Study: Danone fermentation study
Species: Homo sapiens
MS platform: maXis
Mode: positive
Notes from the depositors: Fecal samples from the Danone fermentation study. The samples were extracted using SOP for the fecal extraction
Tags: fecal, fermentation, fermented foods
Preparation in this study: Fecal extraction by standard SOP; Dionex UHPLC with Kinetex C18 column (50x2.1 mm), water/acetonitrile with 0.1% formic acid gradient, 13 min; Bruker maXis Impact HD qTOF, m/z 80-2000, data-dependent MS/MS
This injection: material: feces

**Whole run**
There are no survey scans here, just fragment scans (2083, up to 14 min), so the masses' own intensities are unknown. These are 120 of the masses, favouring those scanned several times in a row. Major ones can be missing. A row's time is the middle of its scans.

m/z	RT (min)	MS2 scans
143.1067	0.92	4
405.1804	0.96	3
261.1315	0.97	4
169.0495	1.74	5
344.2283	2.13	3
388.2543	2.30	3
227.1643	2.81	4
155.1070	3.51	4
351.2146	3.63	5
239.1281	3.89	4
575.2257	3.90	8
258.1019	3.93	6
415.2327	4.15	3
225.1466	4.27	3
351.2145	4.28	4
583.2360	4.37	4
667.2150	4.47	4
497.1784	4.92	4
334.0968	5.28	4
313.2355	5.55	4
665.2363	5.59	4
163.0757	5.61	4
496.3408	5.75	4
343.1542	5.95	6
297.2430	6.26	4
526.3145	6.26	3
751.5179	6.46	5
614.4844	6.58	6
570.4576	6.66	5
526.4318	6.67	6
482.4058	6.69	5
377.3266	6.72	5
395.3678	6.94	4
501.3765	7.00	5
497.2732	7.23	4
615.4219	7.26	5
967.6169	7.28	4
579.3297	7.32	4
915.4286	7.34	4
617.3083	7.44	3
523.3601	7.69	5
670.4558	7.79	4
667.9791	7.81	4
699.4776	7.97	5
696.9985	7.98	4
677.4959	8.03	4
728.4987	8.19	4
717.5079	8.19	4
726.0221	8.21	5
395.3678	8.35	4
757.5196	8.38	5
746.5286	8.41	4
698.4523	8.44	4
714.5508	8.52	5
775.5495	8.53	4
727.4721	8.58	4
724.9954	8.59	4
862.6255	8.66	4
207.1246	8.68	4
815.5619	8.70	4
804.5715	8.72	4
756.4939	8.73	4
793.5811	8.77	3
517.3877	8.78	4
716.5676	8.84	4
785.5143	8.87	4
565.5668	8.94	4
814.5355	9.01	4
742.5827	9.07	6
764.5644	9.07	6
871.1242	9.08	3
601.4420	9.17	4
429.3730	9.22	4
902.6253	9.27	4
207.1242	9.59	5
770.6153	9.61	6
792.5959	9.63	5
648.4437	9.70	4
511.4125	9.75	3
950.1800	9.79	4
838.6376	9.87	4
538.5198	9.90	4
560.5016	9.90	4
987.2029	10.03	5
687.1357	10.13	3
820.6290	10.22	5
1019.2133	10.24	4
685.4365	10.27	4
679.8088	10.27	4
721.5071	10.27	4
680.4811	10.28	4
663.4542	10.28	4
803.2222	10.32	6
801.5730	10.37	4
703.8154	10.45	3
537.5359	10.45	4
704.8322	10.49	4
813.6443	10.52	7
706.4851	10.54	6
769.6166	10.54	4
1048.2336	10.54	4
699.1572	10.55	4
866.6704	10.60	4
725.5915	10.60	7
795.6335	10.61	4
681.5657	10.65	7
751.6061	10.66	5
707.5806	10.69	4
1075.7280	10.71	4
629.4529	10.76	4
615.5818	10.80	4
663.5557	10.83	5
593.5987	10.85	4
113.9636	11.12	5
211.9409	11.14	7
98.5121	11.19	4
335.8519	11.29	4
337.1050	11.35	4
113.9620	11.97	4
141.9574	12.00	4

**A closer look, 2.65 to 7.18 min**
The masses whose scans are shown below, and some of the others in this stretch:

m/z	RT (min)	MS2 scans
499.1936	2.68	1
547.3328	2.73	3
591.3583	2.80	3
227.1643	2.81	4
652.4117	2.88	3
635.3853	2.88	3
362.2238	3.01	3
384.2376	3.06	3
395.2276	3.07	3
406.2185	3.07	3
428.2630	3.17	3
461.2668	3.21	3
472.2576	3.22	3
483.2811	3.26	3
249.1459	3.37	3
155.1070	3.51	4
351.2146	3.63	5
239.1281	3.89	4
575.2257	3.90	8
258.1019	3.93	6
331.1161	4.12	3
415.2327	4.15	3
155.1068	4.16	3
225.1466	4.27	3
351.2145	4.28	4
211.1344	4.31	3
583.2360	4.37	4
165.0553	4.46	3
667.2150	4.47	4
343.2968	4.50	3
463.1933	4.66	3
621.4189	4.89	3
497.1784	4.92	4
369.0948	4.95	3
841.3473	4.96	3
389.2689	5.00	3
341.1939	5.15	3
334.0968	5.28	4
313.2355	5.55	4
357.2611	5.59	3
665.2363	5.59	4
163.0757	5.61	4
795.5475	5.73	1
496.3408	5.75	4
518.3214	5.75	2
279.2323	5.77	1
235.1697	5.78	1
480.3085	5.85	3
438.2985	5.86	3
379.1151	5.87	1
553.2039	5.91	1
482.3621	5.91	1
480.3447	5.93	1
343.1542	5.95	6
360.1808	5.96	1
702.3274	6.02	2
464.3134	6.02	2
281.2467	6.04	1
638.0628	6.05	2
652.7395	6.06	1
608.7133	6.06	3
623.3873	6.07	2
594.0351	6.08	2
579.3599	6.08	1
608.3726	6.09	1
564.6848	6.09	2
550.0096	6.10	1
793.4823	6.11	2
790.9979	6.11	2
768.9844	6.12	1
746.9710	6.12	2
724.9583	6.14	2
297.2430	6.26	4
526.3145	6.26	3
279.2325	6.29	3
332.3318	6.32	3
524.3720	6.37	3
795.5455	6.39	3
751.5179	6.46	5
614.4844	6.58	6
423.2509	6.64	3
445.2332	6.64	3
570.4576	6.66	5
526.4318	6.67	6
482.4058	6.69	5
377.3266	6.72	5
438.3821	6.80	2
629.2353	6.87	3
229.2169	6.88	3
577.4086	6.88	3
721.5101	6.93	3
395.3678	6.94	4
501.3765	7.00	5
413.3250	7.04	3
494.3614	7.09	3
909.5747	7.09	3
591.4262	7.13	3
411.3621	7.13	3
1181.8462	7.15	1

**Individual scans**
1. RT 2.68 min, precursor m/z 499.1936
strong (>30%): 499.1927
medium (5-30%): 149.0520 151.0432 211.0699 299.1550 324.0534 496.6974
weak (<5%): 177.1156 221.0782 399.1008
Not annotated.

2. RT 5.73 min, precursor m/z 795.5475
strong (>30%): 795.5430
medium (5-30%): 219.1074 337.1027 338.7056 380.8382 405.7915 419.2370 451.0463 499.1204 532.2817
Best ion formula, uncertain: C39H80NaO14+. This ion alone may not settle the call.

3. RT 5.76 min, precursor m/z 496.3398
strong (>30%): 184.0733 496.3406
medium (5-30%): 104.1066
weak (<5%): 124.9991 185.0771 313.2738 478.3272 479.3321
Fragments are those of a lysophosphatidylcholine. Mass fits LPC 16:0, C24H50NO7P, as [M+H]+.
Peak formulas, by exact mass:
  104.1066: C5H14NO+
  124.9991: C2H6O4P+
  184.0733: C5H15NO4P+
  313.2738: C19H37O3+
  478.3272: C24H49NO6P+ loss of H2O
  496.3406: precursor

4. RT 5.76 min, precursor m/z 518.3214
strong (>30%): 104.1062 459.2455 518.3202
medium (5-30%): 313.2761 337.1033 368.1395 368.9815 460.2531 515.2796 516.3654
Appears at about the same time as scan 3, and together they fit one molecule, C24H50NO7P, as [M+H]+ there and [M+Na]+ here. The ion is then C24H50NNaO7P+.

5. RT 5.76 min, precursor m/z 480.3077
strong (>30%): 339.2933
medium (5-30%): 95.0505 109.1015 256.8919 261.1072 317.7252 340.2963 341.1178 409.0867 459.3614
The ion is C23H47NO7P+. Much of the strong signal is not assigned to this ion.

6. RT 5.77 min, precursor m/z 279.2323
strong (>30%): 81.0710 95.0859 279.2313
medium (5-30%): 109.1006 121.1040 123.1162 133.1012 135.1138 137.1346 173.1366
The ion is C18H31O2+. This scan alone may not settle the call.

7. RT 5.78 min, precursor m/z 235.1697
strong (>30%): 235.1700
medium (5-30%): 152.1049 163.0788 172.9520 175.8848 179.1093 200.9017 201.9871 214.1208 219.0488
The ion is C15H23O2+. This scan alone may not settle the call.

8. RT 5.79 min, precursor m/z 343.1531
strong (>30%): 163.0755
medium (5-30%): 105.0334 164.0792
Likely Di(propylene glycol) dibenzoate, CC(COCC(C)OC(=O)c1ccccc1)OC(=O)c1ccccc1 or a close isomer (C20H22O5, [M+H]+). Likely class: Benzene and substituted derivatives.
Structure candidates for C20H22O5 [M+H]+, most likely first:
  Di(propylene glycol) dibenzoate, CC(COCC(C)OC(=O)c1ccccc1)OC(=O)c1ccccc1 0.34
  2-(2-benzoyloxypropoxy)propyl benzoate, CC(COC(=O)c1ccccc1)OCC(C)OC(=O)c1ccccc1 0.11
  3-(3-benzoyloxypropoxy)propyl benzoate, O=C(OCCCOCCCOC(=O)c1ccccc1)c1ccccc1 0.10
  2-(1-benzoyloxypropan-2-yloxy)propyl benzoate, CC(COC(=O)c1ccccc1)OC(C)COC(=O)c1ccccc1 0.09
  not listed 0.36
Peak formulas, by exact mass:
  105.0334: C7H5O+
  163.0755: C10H11O2+

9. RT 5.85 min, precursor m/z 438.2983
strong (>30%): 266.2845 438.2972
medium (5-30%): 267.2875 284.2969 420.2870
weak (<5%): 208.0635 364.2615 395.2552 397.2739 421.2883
Tentatively the lipid LPE O-16:1 (C21H44NO6P, [M+H]+).
Peak formulas, by exact mass:
  266.2845: C18H36N+
  364.2615: C18H39NO4P+ loss of C3H6O2
  395.2552: C19H40O6P+ loss of C2H5N
  420.2870: C21H43NO5P+ loss of H2O
  438.2972: precursor

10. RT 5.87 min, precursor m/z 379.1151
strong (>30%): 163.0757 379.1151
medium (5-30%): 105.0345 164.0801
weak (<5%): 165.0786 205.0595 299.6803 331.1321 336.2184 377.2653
Best ion formula, uncertain: C20H20NaO6+. This scan alone may not settle the call.
Peak formulas, by exact mass:
  163.0757: C10H11O2+
  379.1151: precursor

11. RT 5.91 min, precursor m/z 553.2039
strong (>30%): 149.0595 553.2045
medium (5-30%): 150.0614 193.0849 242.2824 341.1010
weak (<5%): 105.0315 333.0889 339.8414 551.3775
Best ion formula, uncertain: C28H34NaO10+.
Structure candidates for C28H34O10 [M+Na]+, most likely first:
  bis[2-(2-benzoyloxyethoxy)ethyl] hexanedioate, O=C(CCCCC(=O)OCCOCCOC(=O)c1ccccc1)OCCOCCOC(=O)c1ccccc1 0.53
  not listed 0.47
Peak formulas, by exact mass:
  105.0315: C5H6NaO+
  149.0595: C9H9O2+
  193.0849: C11H13O3+
  553.2045: precursor

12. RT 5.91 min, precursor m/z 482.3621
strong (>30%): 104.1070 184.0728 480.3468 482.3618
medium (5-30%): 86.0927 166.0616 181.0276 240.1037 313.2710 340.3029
Best ion formula, uncertain: C24H53NO6P+. This scan alone may not settle the call.
Peak formulas, by exact mass:
  104.1070: C5H14NO+
  166.0616: C9H10O3+•
  184.0728: C5H15NO4P+
  482.3618: precursor

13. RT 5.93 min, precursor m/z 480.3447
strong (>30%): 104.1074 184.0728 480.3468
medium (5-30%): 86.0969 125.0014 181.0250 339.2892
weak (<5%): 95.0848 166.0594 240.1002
C24H51NO6P+; most likely C24H50NO6P as [M+H]+. No structure assigned. Likely class: Glycerophospholipids. This scan alone may not settle the call.
Peak formulas, by exact mass:
  86.0969: C5H12N+
  95.0848: C7H11+
  104.1074: C5H14NO+
  181.0250: C5H10O5P+
  184.0728: C5H15NO4P+
  240.1002: C8H19NO5P+
  339.2892: C21H39O3+
  480.3468: precursor

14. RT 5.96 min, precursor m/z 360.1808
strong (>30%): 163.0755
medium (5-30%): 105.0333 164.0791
Elutes with scan 8, and together they fit one molecule, C20H22O5, as [M+H]+ there and [M+NH4]+ here. Tentatively Di(propylene glycol) dibenzoate, CC(COCC(C)OC(=O)c1ccccc1)OC(=O)c1ccccc1 (C20H22O5, [M+NH4]+).
Structure candidates for C20H22O5 [M+NH4]+, most likely first:
  Di(propylene glycol) dibenzoate, CC(COCC(C)OC(=O)c1ccccc1)OC(=O)c1ccccc1 0.51
  2-(2-benzoyloxypropoxy)propyl benzoate, CC(COC(=O)c1ccccc1)OCC(C)OC(=O)c1ccccc1 0.14
  2-(1-benzoyloxypropan-2-yloxy)propyl benzoate, CC(COC(=O)c1ccccc1)OC(C)COC(=O)c1ccccc1 0.06
  3-(3-benzoyloxypropoxy)propyl benzoate, O=C(OCCCOCCCOC(=O)c1ccccc1)c1ccccc1 0.04
  not listed 0.25
Peak formulas, by exact mass:
  105.0333: C7H5O+
  163.0755: C10H11O2+

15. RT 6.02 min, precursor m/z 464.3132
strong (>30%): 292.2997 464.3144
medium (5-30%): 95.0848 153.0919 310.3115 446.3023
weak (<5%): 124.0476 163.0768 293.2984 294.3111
Tentatively the lipid LPE O-18:2 (C23H46NO6P, [M+H]+).
Peak formulas, by exact mass:
  95.0848: C7H11+
  292.2997: C20H38N+
  310.3115: C20H40NO+
  446.3023: C23H45NO5P+ loss of H2O
  464.3144: precursor

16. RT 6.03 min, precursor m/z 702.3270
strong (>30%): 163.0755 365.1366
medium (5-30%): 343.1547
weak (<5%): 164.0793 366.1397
This mass peaks at the same time as that of scan 8, and the two masses fit one molecule, C20H22O5, as [M+H]+ there and [2M+NH4]+ here. Tentatively Di(propylene glycol) dibenzoate, CC(COCC(C)OC(=O)c1ccccc1)OC(=O)c1ccccc1 or a related isomer (C20H22O5, [2M+NH4]+). This ion alone may not settle the call.
Peak formulas, by exact mass:
  163.0755: C10H11O2+
  343.1547: C20H23O5+
  365.1366: C22H21O5+

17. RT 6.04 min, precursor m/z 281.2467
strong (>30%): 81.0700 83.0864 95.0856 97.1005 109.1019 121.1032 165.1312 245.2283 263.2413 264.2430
The ion is C18H33O2+. This scan alone may not settle the call.

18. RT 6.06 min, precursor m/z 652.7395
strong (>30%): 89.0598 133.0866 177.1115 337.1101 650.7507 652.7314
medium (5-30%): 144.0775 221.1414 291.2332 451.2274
Fragments with one fitting formula: 133.0866 C6H13O3+, 89.0598 C4H9O2+.

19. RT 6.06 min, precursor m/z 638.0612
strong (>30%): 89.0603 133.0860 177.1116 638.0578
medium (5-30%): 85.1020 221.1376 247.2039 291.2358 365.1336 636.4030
Fragments with one fitting formula: 133.0860 C6H13O3+, 89.0603 C4H9O2+.

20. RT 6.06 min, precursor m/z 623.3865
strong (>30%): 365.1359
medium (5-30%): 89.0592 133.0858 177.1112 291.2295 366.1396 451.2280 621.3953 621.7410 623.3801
Fragments with one fitting formula: 133.0858 C6H13O3+, 89.0592 C4H9O2+.

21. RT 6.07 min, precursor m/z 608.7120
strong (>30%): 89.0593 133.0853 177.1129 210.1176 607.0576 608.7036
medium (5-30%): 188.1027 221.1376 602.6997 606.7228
Fragments with one fitting formula: 89.0593 C4H9O2+.

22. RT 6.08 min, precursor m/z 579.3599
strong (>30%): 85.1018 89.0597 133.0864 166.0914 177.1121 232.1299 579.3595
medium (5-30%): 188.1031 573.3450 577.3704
Fragments with one fitting formula: 133.0864 C6H13O3+, 89.0597 C4H9O2+, 85.1018 C6H13+.

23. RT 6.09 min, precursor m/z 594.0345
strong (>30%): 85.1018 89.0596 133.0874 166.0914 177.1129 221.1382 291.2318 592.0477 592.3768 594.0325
Fragments with one fitting formula: 89.0596 C4H9O2+, 85.1018 C6H13+.

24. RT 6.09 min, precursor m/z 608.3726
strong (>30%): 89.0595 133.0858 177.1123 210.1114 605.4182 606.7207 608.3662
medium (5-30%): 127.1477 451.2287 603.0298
Fragments with one fitting formula: 133.0858 C6H13O3+, 127.1477 C9H19+, 89.0595 C4H9O2+.

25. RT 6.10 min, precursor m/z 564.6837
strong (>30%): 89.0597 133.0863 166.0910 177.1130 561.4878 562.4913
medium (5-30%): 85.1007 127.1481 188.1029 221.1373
Fragments with one fitting formula: 133.0863 C6H13O3+, 127.1481 C9H19+, 89.0597 C4H9O2+, 85.1007 C6H13+.

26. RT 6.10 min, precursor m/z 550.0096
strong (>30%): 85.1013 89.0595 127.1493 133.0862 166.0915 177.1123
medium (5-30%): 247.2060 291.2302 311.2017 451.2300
Fragments with one fitting formula: 133.0862 C6H13O3+, 89.0595 C4H9O2+, 85.1013 C6H13+.

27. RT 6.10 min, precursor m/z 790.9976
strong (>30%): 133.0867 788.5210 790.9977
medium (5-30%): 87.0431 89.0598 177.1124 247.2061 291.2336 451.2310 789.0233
Fragments with one fitting formula: 89.0598 C4H9O2+.

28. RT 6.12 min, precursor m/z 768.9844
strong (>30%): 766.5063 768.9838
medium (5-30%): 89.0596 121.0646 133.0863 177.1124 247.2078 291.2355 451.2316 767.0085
Fragments with one fitting formula: 133.0863 C6H13O3+, 89.0596 C4H9O2+.

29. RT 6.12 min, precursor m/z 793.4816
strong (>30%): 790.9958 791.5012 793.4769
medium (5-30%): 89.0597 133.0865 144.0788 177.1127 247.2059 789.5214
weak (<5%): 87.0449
Fragments with one fitting formula: 133.0865 C6H13O3+, 89.0597 C4H9O2+.

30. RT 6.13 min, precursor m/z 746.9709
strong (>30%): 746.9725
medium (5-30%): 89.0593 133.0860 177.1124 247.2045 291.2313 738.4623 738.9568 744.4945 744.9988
Fragments with one fitting formula: 133.0860 C6H13O3+, 89.0593 C4H9O2+.

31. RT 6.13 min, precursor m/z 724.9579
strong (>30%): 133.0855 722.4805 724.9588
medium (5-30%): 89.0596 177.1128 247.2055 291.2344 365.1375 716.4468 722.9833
Fragments with one fitting formula: 89.0596 C4H9O2+.

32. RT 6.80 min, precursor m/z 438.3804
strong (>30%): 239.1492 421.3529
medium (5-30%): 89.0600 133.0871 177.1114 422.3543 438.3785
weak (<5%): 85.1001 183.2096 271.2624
C23H52NO6+; most likely C23H48O6 as [M+NH4]+. No structure assigned. Likely class: Organooxygen compounds.
Structure candidates for C23H48O6 [M+NH4]+, most likely first:
  2-[2-[2-[2-(2-tridecoxyethoxy)ethoxy]ethoxy]ethoxy]ethanol, CCCCCCCCCCCCCOCCOCCOCCOCCOCCO 0.37
  CCCCCCCCCCC(C)COCCOCCOCCOCCOCCO (in silico) 0.03
  not listed 0.60
Peak formulas, by exact mass:
  239.1492: C10H23O6+
  421.3529: C23H49O6+ loss of NH3
  438.3785: precursor

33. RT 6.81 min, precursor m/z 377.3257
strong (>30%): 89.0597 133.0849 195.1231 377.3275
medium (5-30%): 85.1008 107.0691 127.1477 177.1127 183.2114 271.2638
C21H45O5+; most likely C21H44O5 as [M+H]+. No structure assigned.
Structure candidates for C21H44O5 [M+H]+, most likely first:
  2-[2-[2-(2-tridecoxyethoxy)ethoxy]ethoxy]ethanol, CCCCCCCCCCCCCOCCOCCOCCOCCO 0.43
  2-[2-[2-[2-(11-methyldodecoxy)ethoxy]ethoxy]ethoxy]ethanol, CC(C)CCCCCCCCCCOCCOCCOCCOCCO 0.05
  not listed 0.52
Peak formulas, by exact mass:
  85.1008: C6H13+
  127.1477: C9H19+
  183.2114: C13H27+
  195.1231: C8H19O5+
  271.2638: C17H35O2+
  377.3275: precursor

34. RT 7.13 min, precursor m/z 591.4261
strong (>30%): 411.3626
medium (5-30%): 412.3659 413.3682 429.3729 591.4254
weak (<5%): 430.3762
C35H59O7+; most likely C35H58O7 as [M+H]+. No structure assigned.
Structure candidates for C35H58O7 [M+H]+, most likely first:
  CCC(CCC(C)C1CCC2C3C(=O)C=C4CC(OC5OC(CO)C(O)C(O)C5O)CCC4(C)C3CCC12C)C(C)C 0.47
  not listed 0.53
Peak formulas, by exact mass:
  411.3626: C29H47O+
  429.3729: C29H49O2+
  591.4254: precursor

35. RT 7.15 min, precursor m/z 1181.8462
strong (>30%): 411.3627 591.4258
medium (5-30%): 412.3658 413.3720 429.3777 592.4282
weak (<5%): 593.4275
Elutes with scan 34, and together they fit one molecule, C35H58O7, as [M+H]+ there and [2M+H]+ here. So this ion is probably C70H117O14+.
Peak formulas, by exact mass:
  411.3627: C29H47O+

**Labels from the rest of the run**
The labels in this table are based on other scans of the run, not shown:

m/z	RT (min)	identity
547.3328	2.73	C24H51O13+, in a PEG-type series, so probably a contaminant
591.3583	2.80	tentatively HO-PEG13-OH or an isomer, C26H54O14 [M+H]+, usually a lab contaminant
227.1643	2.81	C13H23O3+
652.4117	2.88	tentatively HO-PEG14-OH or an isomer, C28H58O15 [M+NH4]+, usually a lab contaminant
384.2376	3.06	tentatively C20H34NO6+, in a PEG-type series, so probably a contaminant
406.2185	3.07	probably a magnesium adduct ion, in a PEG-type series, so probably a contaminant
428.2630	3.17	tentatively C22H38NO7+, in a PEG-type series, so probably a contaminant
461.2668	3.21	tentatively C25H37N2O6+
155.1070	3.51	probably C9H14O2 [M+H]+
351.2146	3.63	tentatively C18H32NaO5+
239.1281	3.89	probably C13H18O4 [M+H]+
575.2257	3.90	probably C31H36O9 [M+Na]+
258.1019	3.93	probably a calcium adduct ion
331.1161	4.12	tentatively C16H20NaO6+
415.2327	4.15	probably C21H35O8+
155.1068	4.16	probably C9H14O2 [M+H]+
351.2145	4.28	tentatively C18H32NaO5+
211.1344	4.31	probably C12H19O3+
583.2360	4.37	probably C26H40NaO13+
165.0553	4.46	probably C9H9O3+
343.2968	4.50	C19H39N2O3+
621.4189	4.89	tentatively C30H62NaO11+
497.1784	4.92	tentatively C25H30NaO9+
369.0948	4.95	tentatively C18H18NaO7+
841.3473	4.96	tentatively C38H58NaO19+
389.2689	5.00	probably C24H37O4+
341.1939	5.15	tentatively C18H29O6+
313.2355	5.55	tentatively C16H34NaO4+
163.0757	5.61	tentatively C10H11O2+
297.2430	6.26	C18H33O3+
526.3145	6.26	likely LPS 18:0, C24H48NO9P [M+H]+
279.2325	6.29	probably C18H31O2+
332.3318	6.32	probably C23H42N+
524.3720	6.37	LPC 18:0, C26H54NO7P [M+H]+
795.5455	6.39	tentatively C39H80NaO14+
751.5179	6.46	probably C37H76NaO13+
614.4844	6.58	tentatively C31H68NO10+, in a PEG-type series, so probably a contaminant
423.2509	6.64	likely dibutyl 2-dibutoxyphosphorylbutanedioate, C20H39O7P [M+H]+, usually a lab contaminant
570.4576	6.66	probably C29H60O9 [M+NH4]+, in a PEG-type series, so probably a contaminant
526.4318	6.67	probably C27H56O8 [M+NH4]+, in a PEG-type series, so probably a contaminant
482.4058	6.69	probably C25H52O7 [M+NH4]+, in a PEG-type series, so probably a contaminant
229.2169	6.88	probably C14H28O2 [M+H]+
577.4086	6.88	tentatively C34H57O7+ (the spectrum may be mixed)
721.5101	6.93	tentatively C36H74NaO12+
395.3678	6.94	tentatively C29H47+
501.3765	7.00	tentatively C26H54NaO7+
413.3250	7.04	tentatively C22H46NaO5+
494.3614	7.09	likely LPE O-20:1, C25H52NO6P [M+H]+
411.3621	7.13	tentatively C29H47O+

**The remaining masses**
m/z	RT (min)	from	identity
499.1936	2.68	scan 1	unknown
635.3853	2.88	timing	probably [M+H]+ of the molecule that gives 652.4117 (tentatively HO-PEG14-OH or an isomer), usually a lab contaminant
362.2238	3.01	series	likely an ethoxylated polymer, in a series with steps of C2H4O
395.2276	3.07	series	likely an ethoxylated polymer, in a series with steps of C2H4O
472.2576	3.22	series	likely an ethoxylated polymer, in a series with steps of C2H4O
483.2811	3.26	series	likely an ethoxylated polymer, in a series with steps of C2H4O
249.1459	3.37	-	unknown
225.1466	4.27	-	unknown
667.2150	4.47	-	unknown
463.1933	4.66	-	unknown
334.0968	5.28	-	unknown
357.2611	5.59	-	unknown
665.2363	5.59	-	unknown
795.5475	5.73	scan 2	tentatively C39H80NaO14+
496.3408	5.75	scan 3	LPC 16:0, C24H50NO7P [M+H]+
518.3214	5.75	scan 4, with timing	probably [M+Na]+ of the molecule that gives 496.3408 (LPC 16:0)
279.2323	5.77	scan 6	probably C18H31O2+
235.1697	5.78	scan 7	probably C15H23O2+
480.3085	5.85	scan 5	probably C23H47NO7P+ (the spectrum may be mixed)
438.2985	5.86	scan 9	tentatively LPE O-16:1, C21H44NO6P [M+H]+
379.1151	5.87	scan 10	tentatively C20H20NaO6+
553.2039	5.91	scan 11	tentatively C28H34NaO10+
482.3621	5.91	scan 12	tentatively C24H53NO6P+
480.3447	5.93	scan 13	probably C24H50NO6P [M+H]+
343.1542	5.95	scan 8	likely Di(propylene glycol) dibenzoate or an isomer, C20H22O5 [M+H]+, usually a lab contaminant
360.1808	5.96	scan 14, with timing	probably [M+NH4]+ of the molecule that gives 343.1542 (likely Di(propylene glycol) dibenzoate or an isomer), usually a lab contaminant
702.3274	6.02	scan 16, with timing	probably [2M+NH4]+ of the molecule that gives 343.1542 (likely Di(propylene glycol) dibenzoate or an isomer), usually a lab contaminant
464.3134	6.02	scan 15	tentatively LPE O-18:2, C23H46NO6P [M+H]+
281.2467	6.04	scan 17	probably C18H33O2+
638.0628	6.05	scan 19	unknown
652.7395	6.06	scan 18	unknown
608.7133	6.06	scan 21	unknown
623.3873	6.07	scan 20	unknown
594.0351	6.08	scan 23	unknown
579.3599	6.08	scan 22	unknown
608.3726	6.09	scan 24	unknown
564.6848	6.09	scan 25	unknown
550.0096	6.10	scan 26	unknown
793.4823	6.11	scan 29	unknown
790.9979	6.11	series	likely an ethoxylated polymer, in a series with steps of C2H4O
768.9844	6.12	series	likely an ethoxylated polymer, in a series with steps of C2H4O
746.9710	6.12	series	likely an ethoxylated polymer, in a series with steps of C2H4O
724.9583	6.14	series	likely an ethoxylated polymer, in a series with steps of C2H4O
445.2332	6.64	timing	probably [M+Na]+ of the molecule that gives 423.2509 (likely dibutyl 2-dibutoxyphosphorylbutanedioate), usually a lab contaminant
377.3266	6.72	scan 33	probably C21H44O5 [M+H]+, in a PEG-type series, so probably a contaminant
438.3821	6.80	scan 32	probably C23H48O6 [M+NH4]+
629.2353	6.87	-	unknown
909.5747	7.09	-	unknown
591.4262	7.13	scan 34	probably C35H58O7 [M+H]+
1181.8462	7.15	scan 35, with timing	probably [2M+H]+ of the molecule that gives 591.4262 (C35H58O7)

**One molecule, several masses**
- At 2.88 min, 2 masses probably come from one molecule, tentatively HO-PEG14-OH or an isomer (C28H58O15), usually a lab contaminant: 652.4117 [M+NH4]+ and 635.3853 [M+H]+.
- At 5.75 min, 2 masses probably come from one molecule, LPC 16:0 (C24H50NO7P): 496.3408 [M+H]+ and 518.3214 [M+Na]+.
- At 5.95 min, 3 masses probably come from one molecule, likely Di(propylene glycol) dibenzoate or an isomer (C20H22O5), usually a lab contaminant: 343.1542 [M+H]+, 360.1808 [M+NH4]+ and 702.3274 [2M+NH4]+.
- At 6.64 min, 2 masses probably come from one molecule, likely dibutyl 2-dibutoxyphosphorylbutanedioate (C20H39O7P), usually a lab contaminant: 423.2509 [M+H]+ and 445.2332 [M+Na]+.
- At 7.13 min, 2 masses probably come from one molecule, C35H58O7: 591.4262 [M+H]+ and 1181.8462 [2M+H]+.